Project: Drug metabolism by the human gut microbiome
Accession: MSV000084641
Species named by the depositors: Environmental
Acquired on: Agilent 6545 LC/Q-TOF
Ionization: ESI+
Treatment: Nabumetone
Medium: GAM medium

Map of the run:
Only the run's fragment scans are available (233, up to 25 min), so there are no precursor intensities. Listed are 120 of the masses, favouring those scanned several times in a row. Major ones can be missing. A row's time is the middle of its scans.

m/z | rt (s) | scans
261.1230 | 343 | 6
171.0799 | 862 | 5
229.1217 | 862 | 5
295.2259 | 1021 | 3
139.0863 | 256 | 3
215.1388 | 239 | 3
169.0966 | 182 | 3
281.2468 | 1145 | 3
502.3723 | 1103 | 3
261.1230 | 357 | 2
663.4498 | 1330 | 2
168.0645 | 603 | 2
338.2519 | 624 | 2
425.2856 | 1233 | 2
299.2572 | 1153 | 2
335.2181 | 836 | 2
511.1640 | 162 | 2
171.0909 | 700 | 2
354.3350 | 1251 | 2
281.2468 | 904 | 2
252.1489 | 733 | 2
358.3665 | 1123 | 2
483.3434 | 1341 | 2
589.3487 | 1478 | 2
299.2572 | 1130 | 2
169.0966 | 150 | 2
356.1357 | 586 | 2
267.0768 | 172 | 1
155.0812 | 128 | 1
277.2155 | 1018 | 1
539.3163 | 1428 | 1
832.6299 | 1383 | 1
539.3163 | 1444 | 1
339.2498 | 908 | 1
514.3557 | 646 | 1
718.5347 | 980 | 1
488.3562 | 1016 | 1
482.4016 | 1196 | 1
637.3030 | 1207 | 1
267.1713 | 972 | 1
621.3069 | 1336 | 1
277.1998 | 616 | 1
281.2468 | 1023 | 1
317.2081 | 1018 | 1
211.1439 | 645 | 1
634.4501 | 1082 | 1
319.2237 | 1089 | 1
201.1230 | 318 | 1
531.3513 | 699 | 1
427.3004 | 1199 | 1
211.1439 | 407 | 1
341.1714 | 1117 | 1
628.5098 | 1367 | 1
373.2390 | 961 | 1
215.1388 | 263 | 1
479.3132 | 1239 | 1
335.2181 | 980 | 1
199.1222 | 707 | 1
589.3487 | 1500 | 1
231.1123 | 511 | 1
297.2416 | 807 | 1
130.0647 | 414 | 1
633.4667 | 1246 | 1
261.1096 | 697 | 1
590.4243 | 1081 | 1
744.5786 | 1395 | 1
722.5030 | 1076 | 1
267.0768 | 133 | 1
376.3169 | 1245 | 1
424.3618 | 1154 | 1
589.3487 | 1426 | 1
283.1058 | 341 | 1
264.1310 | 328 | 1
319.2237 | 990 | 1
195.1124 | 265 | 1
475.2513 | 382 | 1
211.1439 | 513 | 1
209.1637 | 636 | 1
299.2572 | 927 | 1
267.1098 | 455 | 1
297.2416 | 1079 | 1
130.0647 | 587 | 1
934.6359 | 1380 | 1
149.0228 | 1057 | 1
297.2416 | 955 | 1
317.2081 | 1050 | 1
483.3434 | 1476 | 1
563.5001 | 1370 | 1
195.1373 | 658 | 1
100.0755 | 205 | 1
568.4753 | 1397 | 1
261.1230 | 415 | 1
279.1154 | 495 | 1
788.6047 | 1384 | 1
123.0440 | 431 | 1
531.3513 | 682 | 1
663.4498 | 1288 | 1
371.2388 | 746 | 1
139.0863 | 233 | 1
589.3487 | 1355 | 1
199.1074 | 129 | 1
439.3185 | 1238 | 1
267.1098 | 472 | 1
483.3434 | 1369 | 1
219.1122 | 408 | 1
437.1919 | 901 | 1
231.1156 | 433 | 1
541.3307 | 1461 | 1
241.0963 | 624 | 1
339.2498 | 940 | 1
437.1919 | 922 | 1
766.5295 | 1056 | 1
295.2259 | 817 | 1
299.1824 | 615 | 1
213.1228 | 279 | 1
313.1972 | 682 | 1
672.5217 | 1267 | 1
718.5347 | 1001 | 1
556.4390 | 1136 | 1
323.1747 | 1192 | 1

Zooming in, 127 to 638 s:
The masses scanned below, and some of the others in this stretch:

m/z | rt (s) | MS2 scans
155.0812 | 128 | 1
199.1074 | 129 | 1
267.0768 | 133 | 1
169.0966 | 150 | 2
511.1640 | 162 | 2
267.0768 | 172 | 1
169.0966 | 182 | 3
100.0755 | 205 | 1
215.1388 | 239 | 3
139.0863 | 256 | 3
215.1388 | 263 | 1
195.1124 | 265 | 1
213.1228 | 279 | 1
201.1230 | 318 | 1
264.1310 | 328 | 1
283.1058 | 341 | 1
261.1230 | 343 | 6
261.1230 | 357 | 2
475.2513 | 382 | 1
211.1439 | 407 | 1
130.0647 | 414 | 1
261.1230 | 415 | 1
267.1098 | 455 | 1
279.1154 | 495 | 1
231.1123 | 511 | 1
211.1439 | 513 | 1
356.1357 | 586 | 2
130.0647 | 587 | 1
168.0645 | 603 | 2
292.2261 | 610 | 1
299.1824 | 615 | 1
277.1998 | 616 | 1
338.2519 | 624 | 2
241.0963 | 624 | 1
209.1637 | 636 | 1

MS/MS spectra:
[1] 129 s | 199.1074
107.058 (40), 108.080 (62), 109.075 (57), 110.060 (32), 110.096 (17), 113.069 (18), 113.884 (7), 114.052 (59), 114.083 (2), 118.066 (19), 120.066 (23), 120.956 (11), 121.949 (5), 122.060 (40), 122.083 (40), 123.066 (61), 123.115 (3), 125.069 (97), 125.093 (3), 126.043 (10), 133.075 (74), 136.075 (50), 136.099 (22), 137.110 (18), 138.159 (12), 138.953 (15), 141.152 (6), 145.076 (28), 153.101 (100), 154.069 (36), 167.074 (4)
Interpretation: Likely formula C9H14N2O3 ([M+H]+, ion C9H15N2O3+).
Structure candidates for C9H14N2O3 [M+H]+, most likely first:
2-Methyl-3-(2',3',4'-trihydroxybutyl)pyrazine, Cc1nccnc1CC(O)C(O)CO: 0.08
NC1CCC2(C(=O)O)CCCN2C1=O: 0.04
1-(3-cyanopropyl)-4-hydroxypyrrolidine-2-carboxylic acid, N#CCCCN1CC(O)CC1C(=O)O: 0.04
none of these: 0.84
Fragment ions:
108.080 C7H10N+ loss of C2H5NO3
109.075 C6H9N2+ loss of C3H6O3
110.060 C6H8NO+ loss of C3H7NO2
110.096 C7H12N+ loss of C2H3NO3
118.066 C8H8N+
120.066 C4H10NO3+ loss of C5H5N
122.060 C7H8NO+ loss of C2H7NO2
125.069 C6H9N2O+ loss of C3H6O2
133.075 C8H9N2+
136.075 C8H10NO+ loss of CH5NO2
145.076 C9H9N2+ loss of 3 H2O
153.101 C8H13N2O+ loss of CH2O2

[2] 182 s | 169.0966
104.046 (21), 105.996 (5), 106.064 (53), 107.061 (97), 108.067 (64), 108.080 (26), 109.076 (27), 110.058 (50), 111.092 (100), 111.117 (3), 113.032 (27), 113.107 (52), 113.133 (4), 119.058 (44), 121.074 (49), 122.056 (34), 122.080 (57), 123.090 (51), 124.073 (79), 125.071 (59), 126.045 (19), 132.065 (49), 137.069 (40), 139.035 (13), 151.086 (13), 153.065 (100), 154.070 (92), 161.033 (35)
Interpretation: Likely formula C8H12N2O2 ([M+H]+, ion C8H13N2O2+).
Fragment ions:
106.064 C7H8N+ loss of CH5NO2
107.061 C6H7N2+ loss of C2H6O2
108.080 C7H10N+ loss of CH3NO2
109.076 C6H9N2+ loss of C2H4O2
111.092 C6H11N2+ loss of C2H2O2
113.107 C6H13N2+ loss of C2O2
121.074 C7H9N2+ loss of CH4O2
125.071 C6H9N2O+ loss of C2H4O
137.069 C7H9N2O+ loss of CH4O
151.086 C8H11N2O+ loss of H2O
153.065 C7H9N2O2+ loss of CH4

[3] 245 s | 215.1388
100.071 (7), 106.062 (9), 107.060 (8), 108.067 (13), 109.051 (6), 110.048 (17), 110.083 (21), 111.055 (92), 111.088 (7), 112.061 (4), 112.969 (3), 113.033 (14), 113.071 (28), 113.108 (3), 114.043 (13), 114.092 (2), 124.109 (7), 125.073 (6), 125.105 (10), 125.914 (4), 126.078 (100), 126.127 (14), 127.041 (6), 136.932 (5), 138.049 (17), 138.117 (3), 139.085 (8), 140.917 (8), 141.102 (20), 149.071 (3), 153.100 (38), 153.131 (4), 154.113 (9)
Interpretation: Likely formula C10H18N2O3 ([M+H]+, ion C10H19N2O3+).
Fragment ions:
107.060 C6H7N2+
111.055 C5H7N2O+ loss of C5H12O2
113.071 C5H9N2O+ loss of C5H10O2
126.127 C8H16N+ loss of C2H3NO3
139.085 C7H11N2O+ loss of C3H8O2
141.102 C7H13N2O+ loss of C3H6O2
153.100 C8H13N2O+ loss of C2H6O2

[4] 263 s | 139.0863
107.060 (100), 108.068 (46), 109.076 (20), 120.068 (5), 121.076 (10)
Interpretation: Likely formula C7H10N2O ([M+H]+, ion C7H11N2O+).
Structure candidates for C7H10N2O [M+H]+, most likely first:
2-(3-methylpyrazin-2-yl)ethanol, Cc1nccnc1CCO: 0.09
4-(1H-imidazol-5-yl)but-3-en-1-ol, OCCC=Cc1cnc[nH]1: 0.04
2-pyrazin-2-ylpropan-1-ol, CC(CO)c1cnccn1: 0.04
none of these: 0.83
Fragment ions:
107.060 C6H7N2+ loss of CH4O
109.076 C6H9N2+ loss of CH2O
121.076 C7H9N2+ loss of H2O

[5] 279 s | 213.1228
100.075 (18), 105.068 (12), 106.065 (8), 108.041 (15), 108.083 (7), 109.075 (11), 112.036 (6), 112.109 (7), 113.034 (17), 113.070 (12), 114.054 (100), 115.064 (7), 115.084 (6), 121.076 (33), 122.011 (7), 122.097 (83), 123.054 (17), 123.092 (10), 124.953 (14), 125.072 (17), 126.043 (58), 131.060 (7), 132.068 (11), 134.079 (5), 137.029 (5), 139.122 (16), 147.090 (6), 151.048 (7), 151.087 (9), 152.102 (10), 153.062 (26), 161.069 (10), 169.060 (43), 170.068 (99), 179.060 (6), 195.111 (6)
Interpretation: Likely formula C10H16N2O3 ([M+H]+, ion C10H17N2O3+). Likely class: Carboxylic acids and derivatives.
Fragment ions:
100.075 C5H10NO+ loss of C5H7NO2
105.068 C8H9+ loss of C2H8N2O3
106.065 C7H8N+ loss of C3H9NO3
109.075 C6H9N2+ loss of C4H8O3
113.034 C4H5N2O2+ loss of C6H12O
113.070 C5H9N2O+ loss of C5H8O2
114.054 C5H8NO2+ loss of C5H9NO
121.076 C7H9N2+ loss of C3H8O3
122.097 C8H12N+ loss of C2H5NO3
123.054 C6H7N2O+ loss of C4H10O2
123.092 C7H11N2+ loss of C3H6O3
131.060 C8H7N2+
139.122 C8H15N2+ loss of C2H2O3
147.090 C9H11N2+
151.048 C7H7N2O2+
151.087 C8H11N2O+ loss of C2H6O2
169.060 C7H9N2O3+ loss of C3H8
195.111 C10H15N2O2+ loss of H2O

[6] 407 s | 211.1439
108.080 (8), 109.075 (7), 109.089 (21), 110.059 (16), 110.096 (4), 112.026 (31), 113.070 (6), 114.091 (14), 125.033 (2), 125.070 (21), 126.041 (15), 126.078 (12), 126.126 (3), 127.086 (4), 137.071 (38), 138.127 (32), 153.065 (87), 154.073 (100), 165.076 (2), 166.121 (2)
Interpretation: The ion is C11H19N2O2+. Likely class: Carboxylic acids and derivatives.
Fragment ions:
108.080 C7H10N+ loss of C4H9NO2
109.075 C6H9N2+ loss of C5H10O2
110.059 C6H8NO+ loss of C5H11NO
110.096 C7H12N+ loss of C4H7NO2
113.070 C5H9N2O+ loss of C6H10O
114.091 C6H12NO+ loss of C5H7NO
125.070 C6H9N2O+ loss of C5H10O
127.086 C6H11N2O+ loss of C5H8O
137.071 C7H9N2O+ loss of C4H10O
138.127 C9H16N+ loss of C2H3NO2
153.065 C7H9N2O2+ loss of C4H10

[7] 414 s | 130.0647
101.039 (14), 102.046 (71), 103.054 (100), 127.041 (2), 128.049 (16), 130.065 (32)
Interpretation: The ion is C9H8N+.
Fragment ions:
101.039 C8H5+ loss of CH3N
103.054 C8H7+ loss of HCN
130.065 C9H8N+ precursor

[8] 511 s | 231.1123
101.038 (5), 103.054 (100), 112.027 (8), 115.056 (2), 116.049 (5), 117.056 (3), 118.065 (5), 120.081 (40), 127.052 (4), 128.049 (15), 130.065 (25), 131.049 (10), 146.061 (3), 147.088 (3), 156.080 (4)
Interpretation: Likely formula C13H14N2O2 ([M+H]+, ion C13H15N2O2+).
Fragment ions:
101.038 C8H5+ loss of C5H10N2O2
103.054 C8H7+ loss of C5H8N2O2
116.049 C8H6N+ loss of C5H9NO2
118.065 C8H8N+ loss of C5H7NO2
120.081 C8H10N+ loss of C5H5NO2
128.049 C9H6N+ loss of C4H9NO2
130.065 C9H8N+ loss of C4H7NO2
131.049 C9H7O+ loss of C4H8N2O

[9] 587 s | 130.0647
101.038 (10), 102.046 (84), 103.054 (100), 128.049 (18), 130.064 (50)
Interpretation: The ion is C9H8N+.
Fragment ions:
101.038 C8H5+ loss of CH3N
103.054 C8H7+ loss of HCN
130.064 C9H8N+ precursor

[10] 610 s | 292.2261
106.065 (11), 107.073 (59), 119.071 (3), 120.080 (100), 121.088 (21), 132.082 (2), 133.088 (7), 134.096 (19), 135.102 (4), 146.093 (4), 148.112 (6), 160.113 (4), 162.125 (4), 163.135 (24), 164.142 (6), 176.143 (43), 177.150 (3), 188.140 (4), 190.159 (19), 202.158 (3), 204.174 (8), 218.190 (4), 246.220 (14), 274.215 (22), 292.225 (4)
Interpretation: Likely formula C18H29NO2 ([M+H]+, ion C18H30NO2+). This scan alone may not settle the call.
Fragment ions:
106.065 C7H8N+ loss of C11H22O2
120.080 C8H10N+ loss of C10H20O2
134.096 C9H12N+ loss of C9H18O2
148.112 C10H14N+ loss of C8H16O2
164.142 C11H18N+ loss of C7H12O2
176.143 C12H18N+ loss of C6H12O2
190.159 C13H20N+ loss of C5H10O2
204.174 C14H22N+ loss of C4H8O2
246.220 C17H28N+ loss of CH2O2
274.215 C18H28NO+ loss of H2O
292.225 C18H30NO2+ precursor

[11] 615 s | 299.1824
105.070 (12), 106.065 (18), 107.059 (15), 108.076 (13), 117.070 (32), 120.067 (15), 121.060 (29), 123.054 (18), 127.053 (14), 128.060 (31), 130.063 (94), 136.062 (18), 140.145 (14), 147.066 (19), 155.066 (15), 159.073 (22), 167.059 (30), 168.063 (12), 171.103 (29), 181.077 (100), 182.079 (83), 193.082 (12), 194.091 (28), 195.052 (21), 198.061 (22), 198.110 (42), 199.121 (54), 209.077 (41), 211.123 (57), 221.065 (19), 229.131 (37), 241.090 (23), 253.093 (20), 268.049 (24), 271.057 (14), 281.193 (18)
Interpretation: Small ions: 117.070 C9H9+, 106.065 C7H8N+, 105.070 C8H9+.

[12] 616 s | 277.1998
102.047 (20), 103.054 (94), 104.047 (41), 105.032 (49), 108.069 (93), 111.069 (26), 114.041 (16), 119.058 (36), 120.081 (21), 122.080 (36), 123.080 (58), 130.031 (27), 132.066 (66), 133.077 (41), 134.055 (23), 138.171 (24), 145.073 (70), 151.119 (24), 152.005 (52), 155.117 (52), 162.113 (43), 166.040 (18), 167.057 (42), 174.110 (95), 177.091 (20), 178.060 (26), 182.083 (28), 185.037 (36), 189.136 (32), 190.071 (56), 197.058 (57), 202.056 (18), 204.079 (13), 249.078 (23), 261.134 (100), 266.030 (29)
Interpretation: No annotation.

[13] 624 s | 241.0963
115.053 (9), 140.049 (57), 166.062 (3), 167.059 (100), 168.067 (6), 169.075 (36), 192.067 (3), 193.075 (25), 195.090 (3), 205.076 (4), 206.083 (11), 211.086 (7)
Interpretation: Likely formula C14H12N2O2 ([M+H]+, ion C14H13N2O2+).
Structure candidates for C14H12N2O2 [M+H]+, most likely first:
3-hydroxy-1-(9H-pyrido[3,4-b]indol-1-yl)propan-1-one, O=C(CCO)c1nccc2c1[nH]c1ccccc12 (in silico): 0.15
none of these: 0.85
Fragment ions:
115.053 C9H7+ loss of C5H6N2O2
140.049 C10H6N+ loss of C4H7NO2
167.059 C11H7N2+ loss of C3H6O2
169.075 C11H9N2+ loss of C3H4O2
193.075 C13H9N2+ loss of CH4O2
205.076 C14H9N2+ loss of 2 H2O
211.086 C13H11N2O+ loss of CH2O

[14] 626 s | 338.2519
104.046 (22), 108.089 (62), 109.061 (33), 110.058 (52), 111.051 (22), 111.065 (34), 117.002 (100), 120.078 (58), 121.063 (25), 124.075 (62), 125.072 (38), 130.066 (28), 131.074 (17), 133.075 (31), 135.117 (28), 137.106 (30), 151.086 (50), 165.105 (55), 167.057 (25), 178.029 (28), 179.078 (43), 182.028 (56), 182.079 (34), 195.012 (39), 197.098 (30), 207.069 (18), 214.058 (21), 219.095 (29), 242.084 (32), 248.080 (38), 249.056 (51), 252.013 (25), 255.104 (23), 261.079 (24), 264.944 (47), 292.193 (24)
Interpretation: Small ions: 135.117 C10H15+, 125.072 C6H9N2O+, 111.065 C4H7N4+.

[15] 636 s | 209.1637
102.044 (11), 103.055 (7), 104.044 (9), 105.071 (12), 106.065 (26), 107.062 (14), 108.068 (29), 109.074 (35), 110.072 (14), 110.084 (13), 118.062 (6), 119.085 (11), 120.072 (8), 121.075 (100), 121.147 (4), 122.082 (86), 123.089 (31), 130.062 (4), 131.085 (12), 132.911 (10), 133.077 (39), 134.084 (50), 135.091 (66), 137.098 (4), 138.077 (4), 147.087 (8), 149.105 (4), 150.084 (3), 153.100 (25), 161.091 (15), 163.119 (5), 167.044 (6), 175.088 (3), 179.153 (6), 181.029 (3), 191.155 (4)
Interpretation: Tentative composition C12H21N2O+.
Fragment ions:
103.055 C8H7+
106.065 C7H8N+ loss of C5H13NO
119.085 C9H11+ loss of C3H10N2O
121.075 C7H9N2+ loss of C5H12O
131.085 C10H11+
135.091 C8H11N2+ loss of C4H10O
179.153 C11H19N2+ loss of CH2O

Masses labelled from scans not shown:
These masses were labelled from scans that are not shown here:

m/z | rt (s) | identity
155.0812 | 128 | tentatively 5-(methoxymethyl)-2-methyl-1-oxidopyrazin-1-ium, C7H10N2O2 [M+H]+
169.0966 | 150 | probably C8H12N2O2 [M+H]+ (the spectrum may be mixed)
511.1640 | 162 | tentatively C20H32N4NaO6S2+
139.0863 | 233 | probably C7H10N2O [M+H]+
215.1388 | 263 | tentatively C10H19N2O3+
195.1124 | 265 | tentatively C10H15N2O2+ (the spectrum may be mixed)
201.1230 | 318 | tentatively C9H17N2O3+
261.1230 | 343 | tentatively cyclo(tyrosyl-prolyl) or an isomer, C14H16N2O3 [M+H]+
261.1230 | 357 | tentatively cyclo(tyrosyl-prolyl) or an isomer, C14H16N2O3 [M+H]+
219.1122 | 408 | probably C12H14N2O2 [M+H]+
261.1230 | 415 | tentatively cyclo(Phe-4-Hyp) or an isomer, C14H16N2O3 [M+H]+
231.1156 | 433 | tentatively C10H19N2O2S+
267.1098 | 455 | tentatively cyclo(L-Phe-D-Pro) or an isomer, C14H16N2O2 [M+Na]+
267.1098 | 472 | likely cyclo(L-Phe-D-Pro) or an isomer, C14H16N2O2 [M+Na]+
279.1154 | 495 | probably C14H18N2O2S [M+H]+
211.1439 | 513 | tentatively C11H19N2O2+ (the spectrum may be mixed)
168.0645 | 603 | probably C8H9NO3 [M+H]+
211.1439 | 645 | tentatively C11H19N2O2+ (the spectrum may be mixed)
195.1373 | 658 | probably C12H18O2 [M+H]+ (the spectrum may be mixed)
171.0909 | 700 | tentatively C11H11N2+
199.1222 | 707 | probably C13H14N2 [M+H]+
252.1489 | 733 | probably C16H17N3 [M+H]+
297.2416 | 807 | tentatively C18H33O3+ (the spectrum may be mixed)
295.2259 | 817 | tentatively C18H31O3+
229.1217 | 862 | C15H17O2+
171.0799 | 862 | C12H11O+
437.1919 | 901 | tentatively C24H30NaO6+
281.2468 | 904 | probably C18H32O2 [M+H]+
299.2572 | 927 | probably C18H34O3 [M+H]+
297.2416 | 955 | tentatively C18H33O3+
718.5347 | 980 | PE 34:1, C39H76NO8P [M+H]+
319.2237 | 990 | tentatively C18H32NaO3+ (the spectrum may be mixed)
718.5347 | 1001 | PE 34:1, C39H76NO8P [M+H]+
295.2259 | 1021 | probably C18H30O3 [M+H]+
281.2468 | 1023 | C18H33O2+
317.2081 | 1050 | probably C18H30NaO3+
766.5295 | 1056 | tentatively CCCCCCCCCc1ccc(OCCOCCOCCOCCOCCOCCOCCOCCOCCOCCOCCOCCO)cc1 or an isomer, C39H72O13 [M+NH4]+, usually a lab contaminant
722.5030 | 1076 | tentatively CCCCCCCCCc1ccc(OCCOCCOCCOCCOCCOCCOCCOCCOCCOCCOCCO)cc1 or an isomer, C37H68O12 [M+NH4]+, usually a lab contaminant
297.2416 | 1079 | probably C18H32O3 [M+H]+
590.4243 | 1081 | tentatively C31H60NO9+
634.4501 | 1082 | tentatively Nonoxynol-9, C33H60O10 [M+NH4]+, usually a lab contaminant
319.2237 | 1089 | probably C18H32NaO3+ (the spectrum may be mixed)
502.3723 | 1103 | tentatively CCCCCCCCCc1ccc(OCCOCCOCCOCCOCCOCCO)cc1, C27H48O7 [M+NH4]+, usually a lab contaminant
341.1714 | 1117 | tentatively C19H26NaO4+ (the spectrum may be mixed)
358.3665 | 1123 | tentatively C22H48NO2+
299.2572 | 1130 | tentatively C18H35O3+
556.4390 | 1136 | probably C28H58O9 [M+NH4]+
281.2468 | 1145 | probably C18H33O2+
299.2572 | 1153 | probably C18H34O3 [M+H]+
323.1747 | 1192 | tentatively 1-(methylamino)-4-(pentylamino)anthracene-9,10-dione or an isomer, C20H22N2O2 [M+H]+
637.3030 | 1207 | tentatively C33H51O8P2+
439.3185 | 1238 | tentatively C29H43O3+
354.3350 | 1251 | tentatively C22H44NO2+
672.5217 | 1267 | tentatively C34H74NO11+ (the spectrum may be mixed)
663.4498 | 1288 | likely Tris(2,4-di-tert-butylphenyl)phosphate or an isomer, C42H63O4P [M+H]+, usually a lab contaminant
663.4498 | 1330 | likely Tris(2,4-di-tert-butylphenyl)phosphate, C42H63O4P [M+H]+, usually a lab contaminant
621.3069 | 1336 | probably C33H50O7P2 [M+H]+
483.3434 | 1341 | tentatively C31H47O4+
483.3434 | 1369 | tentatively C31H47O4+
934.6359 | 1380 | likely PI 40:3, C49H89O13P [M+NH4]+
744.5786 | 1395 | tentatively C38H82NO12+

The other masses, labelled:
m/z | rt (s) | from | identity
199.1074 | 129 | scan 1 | probably C9H14N2O3 [M+H]+
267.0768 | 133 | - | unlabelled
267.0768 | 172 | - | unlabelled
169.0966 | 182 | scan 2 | probably C8H12N2O2 [M+H]+
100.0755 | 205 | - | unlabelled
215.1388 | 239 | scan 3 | probably C10H18N2O3 [M+H]+
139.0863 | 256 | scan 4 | probably C7H10N2O [M+H]+
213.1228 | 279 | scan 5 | probably C10H16N2O3 [M+H]+
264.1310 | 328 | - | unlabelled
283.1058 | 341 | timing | probably [M+Na]+ of the molecule that gives 261.1230 (tentatively cyclo(tyrosyl-prolyl) or an isomer)
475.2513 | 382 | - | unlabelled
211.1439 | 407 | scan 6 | C11H19N2O2+
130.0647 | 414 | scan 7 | C9H8N+
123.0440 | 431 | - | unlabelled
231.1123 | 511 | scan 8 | probably C13H14N2O2 [M+H]+
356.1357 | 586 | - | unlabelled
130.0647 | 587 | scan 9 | C9H8N+
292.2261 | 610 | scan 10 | probably C18H29NO2 [M+H]+
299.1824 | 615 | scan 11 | unlabelled
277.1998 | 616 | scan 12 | unlabelled
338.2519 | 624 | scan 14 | unlabelled
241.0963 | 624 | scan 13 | probably C14H12N2O2 [M+H]+
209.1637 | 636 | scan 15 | tentatively C12H21N2O+
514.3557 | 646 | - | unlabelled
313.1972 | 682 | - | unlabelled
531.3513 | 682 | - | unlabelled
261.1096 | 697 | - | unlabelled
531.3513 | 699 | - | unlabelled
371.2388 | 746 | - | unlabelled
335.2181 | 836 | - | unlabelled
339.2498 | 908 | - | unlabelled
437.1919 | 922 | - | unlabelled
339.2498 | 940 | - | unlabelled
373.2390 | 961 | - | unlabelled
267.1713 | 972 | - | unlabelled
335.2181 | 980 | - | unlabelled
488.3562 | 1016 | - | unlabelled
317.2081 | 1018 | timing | probably [M+Na]+ of the molecule that gives 295.2259 (C18H30O3)
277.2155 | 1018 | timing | probably [M+H-H2O]+ of the molecule that gives 295.2259 (C18H30O3)
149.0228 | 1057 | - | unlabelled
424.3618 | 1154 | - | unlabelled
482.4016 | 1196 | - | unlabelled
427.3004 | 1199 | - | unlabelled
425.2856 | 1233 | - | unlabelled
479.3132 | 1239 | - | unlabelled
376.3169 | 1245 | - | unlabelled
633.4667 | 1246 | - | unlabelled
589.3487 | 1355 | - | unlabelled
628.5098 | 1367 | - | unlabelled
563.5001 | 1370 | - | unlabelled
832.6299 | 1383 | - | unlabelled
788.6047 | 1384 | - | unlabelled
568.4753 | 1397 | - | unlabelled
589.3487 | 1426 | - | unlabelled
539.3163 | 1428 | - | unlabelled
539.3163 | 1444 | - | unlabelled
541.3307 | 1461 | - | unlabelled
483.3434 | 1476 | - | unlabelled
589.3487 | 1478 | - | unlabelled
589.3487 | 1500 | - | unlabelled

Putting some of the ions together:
- At 343 s, 2 masses probably come from one molecule, tentatively cyclo(tyrosyl-prolyl) or an isomer (C14H16N2O3): 261.1230 [M+H]+ and 283.1058 [M+Na]+.
- At 1021 s, 3 masses probably come from one molecule, C18H30O3: 295.2259 [M+H]+, 317.2081 [M+Na]+ and 277.2155 [M+H-H2O]+.